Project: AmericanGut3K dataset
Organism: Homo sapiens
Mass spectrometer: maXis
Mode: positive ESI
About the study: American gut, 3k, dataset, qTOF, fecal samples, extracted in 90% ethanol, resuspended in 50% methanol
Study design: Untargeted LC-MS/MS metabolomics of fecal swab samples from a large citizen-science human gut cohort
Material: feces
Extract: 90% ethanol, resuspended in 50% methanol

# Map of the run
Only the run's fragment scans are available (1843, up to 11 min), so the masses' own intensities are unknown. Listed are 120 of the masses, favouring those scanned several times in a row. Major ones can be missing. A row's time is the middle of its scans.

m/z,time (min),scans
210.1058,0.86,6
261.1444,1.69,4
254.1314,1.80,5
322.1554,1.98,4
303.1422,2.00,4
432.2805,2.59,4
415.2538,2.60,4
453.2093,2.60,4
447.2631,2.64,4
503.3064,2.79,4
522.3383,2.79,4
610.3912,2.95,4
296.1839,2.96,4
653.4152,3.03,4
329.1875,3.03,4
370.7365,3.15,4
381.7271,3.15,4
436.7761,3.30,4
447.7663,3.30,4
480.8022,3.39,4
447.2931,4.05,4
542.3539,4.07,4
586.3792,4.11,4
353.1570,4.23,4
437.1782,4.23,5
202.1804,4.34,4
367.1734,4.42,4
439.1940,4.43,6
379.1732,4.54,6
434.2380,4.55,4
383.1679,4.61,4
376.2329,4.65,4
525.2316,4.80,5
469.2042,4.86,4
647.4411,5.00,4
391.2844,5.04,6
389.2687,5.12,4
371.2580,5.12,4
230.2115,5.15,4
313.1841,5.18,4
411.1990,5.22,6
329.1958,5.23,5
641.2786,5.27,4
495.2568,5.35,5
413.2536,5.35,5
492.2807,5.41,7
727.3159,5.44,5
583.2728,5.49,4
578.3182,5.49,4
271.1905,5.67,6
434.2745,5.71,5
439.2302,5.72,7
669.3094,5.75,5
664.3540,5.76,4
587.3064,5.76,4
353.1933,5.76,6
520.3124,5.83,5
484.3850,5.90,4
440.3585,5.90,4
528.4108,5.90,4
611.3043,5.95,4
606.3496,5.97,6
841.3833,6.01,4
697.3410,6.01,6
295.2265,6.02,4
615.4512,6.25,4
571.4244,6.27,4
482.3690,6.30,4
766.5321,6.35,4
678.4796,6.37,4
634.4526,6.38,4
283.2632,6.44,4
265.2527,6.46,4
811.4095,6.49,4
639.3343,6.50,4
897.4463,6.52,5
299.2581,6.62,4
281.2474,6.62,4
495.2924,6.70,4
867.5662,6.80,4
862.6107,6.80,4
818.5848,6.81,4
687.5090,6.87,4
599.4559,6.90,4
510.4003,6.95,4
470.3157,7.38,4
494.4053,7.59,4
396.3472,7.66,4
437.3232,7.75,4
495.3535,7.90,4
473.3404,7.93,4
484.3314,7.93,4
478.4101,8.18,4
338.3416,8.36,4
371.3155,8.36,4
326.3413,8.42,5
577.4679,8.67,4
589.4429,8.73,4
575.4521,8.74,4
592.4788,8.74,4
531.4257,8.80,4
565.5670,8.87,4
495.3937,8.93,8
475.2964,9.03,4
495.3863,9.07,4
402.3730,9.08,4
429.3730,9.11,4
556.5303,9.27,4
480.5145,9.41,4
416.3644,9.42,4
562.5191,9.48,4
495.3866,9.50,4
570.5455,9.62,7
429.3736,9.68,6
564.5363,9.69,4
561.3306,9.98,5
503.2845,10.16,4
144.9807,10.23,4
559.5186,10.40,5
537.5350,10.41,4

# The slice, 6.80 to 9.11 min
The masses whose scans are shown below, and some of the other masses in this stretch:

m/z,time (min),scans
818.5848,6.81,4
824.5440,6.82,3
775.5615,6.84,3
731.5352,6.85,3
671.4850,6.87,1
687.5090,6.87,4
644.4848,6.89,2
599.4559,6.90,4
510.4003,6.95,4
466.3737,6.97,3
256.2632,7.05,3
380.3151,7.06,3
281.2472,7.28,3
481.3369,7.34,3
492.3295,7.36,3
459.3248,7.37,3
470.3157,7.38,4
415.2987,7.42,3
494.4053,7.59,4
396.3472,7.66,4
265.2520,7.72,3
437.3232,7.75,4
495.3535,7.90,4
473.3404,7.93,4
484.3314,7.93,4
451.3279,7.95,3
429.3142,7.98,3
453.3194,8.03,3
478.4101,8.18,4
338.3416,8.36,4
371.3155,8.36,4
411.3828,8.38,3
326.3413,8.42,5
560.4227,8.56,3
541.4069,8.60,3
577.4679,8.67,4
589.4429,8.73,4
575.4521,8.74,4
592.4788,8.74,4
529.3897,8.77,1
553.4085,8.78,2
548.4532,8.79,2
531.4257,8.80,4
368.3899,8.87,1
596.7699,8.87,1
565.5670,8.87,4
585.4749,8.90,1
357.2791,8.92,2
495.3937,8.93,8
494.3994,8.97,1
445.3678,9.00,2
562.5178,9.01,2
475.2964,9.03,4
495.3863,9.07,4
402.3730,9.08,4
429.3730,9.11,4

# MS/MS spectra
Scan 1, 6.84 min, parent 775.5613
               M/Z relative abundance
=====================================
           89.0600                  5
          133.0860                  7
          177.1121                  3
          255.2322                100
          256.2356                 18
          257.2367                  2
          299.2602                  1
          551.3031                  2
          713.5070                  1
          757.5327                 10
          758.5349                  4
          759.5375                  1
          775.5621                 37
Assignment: Tentative composition C39H81O14+. The selected precursor is its M+2 isotope peak.

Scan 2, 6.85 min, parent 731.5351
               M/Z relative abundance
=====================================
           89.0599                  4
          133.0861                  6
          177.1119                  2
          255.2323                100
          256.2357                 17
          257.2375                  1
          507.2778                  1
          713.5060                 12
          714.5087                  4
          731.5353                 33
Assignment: Tentative composition C37H77O13+. The selected precursor is its M+2 isotope peak.

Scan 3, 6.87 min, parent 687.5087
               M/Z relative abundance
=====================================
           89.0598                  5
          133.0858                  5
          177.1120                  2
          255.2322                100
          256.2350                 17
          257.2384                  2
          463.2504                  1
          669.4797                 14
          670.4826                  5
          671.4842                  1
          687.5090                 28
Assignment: Likely formula C35H72O12 ([M+H]+, ion C35H73O12+). Class: Organooxygen compounds. The selected precursor is its M+2 isotope peak.

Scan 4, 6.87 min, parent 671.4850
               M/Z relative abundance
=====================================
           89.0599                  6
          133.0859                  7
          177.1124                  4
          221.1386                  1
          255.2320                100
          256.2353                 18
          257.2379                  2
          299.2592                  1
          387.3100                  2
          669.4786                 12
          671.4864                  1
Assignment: Tentative composition C36H72KO8+.
Ranked candidates for C36H72O8 [M+K]+: CCCCCCCCCCCCCC(=O)OCCOCCOCCOCCOCCOCCOCCCCCCCCCC (in silico) (17%); other (83%)

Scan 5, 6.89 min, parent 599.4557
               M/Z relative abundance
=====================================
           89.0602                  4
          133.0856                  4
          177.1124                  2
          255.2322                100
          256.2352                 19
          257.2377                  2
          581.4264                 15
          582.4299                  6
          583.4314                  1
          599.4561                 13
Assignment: Tentative composition C31H65O10+. The selected precursor is its M+2 isotope peak.

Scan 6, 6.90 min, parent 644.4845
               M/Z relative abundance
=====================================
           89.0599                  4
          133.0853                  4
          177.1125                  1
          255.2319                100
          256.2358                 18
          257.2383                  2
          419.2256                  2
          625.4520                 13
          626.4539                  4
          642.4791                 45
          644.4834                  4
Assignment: Tentative composition C34H71KNO7+. This ion alone may not settle the call.

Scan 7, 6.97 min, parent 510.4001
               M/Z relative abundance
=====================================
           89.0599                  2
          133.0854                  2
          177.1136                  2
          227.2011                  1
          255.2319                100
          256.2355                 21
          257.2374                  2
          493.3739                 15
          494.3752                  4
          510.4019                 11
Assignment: Losses from the precursor: NH3 to 493.3739. Tentatively CCCCCCCCCCCCCC(=O)OCCOCCOCCOCCOCCOCCO or a related isomer (C26H52O8, [M+NH4]+). Class: Fatty Acyls.

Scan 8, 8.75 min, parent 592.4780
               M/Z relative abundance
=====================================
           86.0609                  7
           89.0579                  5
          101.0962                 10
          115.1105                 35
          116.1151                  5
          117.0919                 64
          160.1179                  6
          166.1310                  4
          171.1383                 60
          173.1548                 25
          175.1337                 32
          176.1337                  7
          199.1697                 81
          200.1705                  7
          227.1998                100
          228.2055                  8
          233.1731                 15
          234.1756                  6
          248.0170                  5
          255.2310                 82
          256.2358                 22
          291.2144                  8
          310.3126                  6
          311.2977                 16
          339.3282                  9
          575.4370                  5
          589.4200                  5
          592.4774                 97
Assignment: Tentative composition C32H66NO8+. This ion alone may not settle the call.

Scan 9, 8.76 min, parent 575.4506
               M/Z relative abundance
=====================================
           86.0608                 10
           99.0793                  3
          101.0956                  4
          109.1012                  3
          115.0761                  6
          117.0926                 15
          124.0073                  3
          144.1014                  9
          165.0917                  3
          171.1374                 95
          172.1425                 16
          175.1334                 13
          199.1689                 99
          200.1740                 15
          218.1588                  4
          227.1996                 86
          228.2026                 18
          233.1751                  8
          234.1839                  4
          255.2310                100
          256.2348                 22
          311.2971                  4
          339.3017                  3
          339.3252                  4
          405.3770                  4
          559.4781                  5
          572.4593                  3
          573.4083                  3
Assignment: Tentative composition C32H63O8+.
Ranked candidates for C32H62O8 [M+H]+: CCCCCCCCCCCCCC(=O)OCCOCCOCCOCCOCCOC(=O)CCCCCCC (in silico) (16%); other (84%)

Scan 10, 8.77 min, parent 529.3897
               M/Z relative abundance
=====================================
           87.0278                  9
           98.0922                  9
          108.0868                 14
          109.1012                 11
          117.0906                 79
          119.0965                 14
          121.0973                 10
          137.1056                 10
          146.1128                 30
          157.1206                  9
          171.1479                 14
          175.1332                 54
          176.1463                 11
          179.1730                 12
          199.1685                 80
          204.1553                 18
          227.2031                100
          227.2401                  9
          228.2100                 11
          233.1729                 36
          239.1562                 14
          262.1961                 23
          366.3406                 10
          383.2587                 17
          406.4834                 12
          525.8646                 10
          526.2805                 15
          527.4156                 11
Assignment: Tentative composition C33H53O5+. This scan alone may not settle the call.

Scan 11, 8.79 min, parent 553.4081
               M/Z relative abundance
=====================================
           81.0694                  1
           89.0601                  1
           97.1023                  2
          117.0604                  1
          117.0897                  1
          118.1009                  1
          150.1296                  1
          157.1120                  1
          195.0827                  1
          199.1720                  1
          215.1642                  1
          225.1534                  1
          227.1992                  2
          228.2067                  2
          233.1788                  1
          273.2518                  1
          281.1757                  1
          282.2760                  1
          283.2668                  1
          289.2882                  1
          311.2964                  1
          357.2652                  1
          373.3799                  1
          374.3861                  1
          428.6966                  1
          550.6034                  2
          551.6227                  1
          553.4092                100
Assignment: Tentative composition C30H58NaO7+. This ion alone may not settle the call.

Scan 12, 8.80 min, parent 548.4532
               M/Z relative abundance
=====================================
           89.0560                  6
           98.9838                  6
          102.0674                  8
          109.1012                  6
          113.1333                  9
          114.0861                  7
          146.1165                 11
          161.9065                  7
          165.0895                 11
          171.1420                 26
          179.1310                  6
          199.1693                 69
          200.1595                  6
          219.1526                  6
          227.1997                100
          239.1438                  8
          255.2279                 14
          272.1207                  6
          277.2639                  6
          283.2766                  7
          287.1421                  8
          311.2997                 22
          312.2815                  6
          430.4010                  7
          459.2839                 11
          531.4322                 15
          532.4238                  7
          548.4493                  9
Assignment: Tentative composition C30H62NO7+.

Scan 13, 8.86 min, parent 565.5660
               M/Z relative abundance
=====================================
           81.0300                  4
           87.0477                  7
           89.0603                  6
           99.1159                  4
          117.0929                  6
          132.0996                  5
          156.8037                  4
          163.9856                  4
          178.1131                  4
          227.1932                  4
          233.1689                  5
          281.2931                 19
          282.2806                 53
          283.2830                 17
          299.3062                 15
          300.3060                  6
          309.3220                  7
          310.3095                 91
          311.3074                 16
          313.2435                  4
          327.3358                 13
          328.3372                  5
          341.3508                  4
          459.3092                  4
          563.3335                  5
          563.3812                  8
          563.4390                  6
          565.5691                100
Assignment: Likely formula C36H72N2O2 ([M+H]+, ion C36H73N2O2+).
Ranked candidates for C36H72N2O2 [M+H]+: N-[2-(hexadecanoylamino)ethyl]octadecanamide, CCCCCCCCCCCCCCCCCC(=O)NCCNC(=O)CCCCCCCCCCCCCCC (37%); N-[4-(hexadecanoylamino)butyl]hexadecanamide, CCCCCCCCCCCCCCCC(=O)NCCCCNC(=O)CCCCCCCCCCCCCCC (20%); other (43%)

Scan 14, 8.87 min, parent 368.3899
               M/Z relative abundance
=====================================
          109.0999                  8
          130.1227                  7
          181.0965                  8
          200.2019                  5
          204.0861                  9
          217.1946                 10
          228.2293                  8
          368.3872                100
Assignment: Tentative composition C24H50NO+. This scan alone may not settle the call.

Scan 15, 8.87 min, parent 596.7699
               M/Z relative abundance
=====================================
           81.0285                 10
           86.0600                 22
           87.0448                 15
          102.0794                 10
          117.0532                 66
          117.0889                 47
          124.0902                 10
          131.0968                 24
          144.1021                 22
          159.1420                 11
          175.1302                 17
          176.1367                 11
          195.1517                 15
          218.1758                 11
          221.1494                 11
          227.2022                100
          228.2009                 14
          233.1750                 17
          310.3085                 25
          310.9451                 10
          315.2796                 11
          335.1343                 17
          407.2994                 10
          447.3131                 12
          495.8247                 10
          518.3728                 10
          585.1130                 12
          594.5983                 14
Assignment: Low-mass fragments fit 144.1021 C7H14NO2+, 87.0448 C4H7O2+, 86.0600 C4H8NO+.

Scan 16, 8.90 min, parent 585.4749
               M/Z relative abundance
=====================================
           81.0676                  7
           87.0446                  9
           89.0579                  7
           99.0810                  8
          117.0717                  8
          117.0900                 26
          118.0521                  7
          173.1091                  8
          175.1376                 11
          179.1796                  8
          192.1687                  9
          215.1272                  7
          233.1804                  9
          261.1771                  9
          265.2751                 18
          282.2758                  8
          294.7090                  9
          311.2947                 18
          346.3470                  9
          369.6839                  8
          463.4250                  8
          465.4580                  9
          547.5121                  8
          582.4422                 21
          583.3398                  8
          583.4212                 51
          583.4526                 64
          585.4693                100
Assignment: Low-mass fragments fit 99.0810 C6H11O+, 87.0446 C4H7O2+.

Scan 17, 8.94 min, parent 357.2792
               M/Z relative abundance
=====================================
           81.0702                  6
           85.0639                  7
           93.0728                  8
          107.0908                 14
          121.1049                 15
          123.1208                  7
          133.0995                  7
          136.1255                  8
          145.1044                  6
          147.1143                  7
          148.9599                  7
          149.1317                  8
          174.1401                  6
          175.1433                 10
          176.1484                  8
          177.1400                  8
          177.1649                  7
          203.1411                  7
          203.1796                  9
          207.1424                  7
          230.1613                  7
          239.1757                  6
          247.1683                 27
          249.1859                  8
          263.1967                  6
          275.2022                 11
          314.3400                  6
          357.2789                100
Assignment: Tentative composition C24H37O2+.

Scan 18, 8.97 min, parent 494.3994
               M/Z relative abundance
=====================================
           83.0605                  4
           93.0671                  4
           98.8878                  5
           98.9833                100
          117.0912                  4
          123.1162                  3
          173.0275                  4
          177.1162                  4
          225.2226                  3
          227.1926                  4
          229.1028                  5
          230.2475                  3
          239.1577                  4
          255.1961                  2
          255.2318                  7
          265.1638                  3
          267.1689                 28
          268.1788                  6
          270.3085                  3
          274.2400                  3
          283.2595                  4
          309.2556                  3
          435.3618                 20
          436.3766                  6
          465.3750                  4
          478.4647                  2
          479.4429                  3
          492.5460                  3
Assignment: Tentative composition C26H57NO5P+. This scan alone may not settle the call.

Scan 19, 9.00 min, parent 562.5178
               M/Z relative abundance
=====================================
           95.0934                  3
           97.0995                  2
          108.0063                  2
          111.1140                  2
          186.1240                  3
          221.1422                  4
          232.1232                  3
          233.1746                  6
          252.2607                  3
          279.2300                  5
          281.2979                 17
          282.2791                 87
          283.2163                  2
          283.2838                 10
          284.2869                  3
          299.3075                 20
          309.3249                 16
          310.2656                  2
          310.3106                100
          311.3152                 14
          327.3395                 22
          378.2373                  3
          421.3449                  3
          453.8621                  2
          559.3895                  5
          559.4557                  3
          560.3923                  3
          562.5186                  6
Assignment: Likely formula C36H67NO3 ([M+H]+, ion C36H68NO3+). This scan alone may not settle the call.
Ranked candidates for C36H67NO3 [M+H]+: 2-(hexadecanoylamino)ethyl (9Z,12Z)-octadeca-9,12-dienoate, CCCCCC=CCC=CCCCCCCCC(=O)OCCNC(=O)CCCCCCCCCCCCCCC (17%); other (83%)

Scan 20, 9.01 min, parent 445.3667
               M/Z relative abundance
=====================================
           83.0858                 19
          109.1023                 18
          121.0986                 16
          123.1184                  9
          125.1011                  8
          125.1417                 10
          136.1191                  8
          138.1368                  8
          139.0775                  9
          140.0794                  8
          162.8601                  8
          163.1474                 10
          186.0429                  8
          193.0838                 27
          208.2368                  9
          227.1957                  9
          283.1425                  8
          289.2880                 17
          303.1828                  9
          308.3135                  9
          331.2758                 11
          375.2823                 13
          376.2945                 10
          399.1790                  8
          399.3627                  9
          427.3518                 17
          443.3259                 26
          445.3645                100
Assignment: Tentative composition C29H49O3+.

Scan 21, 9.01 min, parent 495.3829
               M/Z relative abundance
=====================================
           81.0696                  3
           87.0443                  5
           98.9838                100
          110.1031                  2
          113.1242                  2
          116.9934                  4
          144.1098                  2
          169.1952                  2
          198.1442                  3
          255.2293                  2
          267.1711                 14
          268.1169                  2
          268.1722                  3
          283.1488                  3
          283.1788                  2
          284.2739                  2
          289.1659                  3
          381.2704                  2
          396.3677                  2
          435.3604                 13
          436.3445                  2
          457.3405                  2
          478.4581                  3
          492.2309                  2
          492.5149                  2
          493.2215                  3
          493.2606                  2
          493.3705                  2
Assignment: Losses from the precursor: C2H4O2 to 435.3604. Tentative composition C26H56O6P+. This scan alone may not settle the call.

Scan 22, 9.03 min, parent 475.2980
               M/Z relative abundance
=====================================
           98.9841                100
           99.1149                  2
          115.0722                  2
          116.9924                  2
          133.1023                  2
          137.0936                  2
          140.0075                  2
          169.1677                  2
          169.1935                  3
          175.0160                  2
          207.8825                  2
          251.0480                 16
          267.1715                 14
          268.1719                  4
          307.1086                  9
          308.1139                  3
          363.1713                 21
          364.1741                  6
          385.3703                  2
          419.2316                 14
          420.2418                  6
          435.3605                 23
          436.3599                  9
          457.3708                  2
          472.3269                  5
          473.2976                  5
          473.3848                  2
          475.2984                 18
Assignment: Tentative composition C28H44O4P+. This scan alone may not settle the call.
Ranked candidates for C28H43O4P [M+H]+: CC(C)(C)CC(C)(C)c1ccc(OP(=O)(O)Oc2ccc(C(C)(C)CC(C)(C)C)cc2)cc1 (12%); bis(2,4-ditert-butylphenyl) hydrogen phosphate, CC(C)(C)c1ccc(OP(=O)(O)Oc2ccc(C(C)(C)C)cc2C(C)(C)C)c(C(C)(C)C)c1 (4%); other (84%)

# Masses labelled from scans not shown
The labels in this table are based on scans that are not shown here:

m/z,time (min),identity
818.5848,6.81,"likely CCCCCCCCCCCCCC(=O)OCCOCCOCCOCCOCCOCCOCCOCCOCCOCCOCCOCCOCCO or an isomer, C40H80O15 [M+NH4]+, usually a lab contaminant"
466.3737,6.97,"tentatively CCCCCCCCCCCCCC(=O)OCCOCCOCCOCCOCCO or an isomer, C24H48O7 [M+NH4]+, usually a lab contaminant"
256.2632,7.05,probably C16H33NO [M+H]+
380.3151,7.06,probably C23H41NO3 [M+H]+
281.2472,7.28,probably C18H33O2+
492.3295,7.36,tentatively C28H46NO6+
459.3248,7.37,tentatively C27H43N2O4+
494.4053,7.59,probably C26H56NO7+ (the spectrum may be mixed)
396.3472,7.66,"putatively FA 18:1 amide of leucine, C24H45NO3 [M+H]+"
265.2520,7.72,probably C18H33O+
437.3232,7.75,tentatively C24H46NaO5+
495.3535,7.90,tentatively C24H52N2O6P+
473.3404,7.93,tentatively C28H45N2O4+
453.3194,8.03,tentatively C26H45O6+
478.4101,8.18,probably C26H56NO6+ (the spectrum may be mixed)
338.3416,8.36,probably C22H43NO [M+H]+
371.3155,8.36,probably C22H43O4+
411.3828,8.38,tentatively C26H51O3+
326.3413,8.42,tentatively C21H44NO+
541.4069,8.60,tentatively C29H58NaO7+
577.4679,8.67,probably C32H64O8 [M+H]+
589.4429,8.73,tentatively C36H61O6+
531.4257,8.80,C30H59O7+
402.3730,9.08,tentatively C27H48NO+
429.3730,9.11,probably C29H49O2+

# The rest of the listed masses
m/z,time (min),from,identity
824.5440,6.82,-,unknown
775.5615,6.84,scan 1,perhaps an isotope peak of C39H81O14+
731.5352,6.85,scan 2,perhaps an isotope peak of C37H77O13+
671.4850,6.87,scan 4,tentatively C36H72KO8+
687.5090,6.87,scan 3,perhaps an isotope peak of C35H73O12+
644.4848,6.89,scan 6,tentatively C34H71KNO7+
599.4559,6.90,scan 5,perhaps an isotope peak of C31H65O10+
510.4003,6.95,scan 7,"tentatively CCCCCCCCCCCCCC(=O)OCCOCCOCCOCCOCCOCCO or an isomer, C26H52O8 [M+NH4]+, usually a lab contaminant"
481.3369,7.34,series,"probably a PEG-type polymer or detergent, one of a series with steps of C2H4O"
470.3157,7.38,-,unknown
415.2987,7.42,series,"probably a PEG-type polymer or detergent, one of a series with steps of C2H4O"
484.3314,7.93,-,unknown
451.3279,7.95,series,"probably a PEG-type polymer or detergent, one of a series with steps of C2H4O"
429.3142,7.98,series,"probably a PEG-type polymer or detergent, one of a series with steps of C2H4O"
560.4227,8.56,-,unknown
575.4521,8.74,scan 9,tentatively C32H63O8+
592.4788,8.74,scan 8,tentatively C32H66NO8+
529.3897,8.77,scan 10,tentatively C33H53O5+
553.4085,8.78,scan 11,tentatively C30H58NaO7+
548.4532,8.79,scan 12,tentatively C30H62NO7+
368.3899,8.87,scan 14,tentatively C24H50NO+
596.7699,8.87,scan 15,unknown
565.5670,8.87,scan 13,probably C36H72N2O2 [M+H]+
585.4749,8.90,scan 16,unknown
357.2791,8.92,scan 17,tentatively C24H37O2+
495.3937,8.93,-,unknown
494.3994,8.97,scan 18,tentatively C26H57NO5P+
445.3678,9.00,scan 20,tentatively C29H49O3+
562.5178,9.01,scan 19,probably C36H67NO3 [M+H]+
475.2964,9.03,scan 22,tentatively C28H44O4P+
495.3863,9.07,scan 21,tentatively C26H56O6P+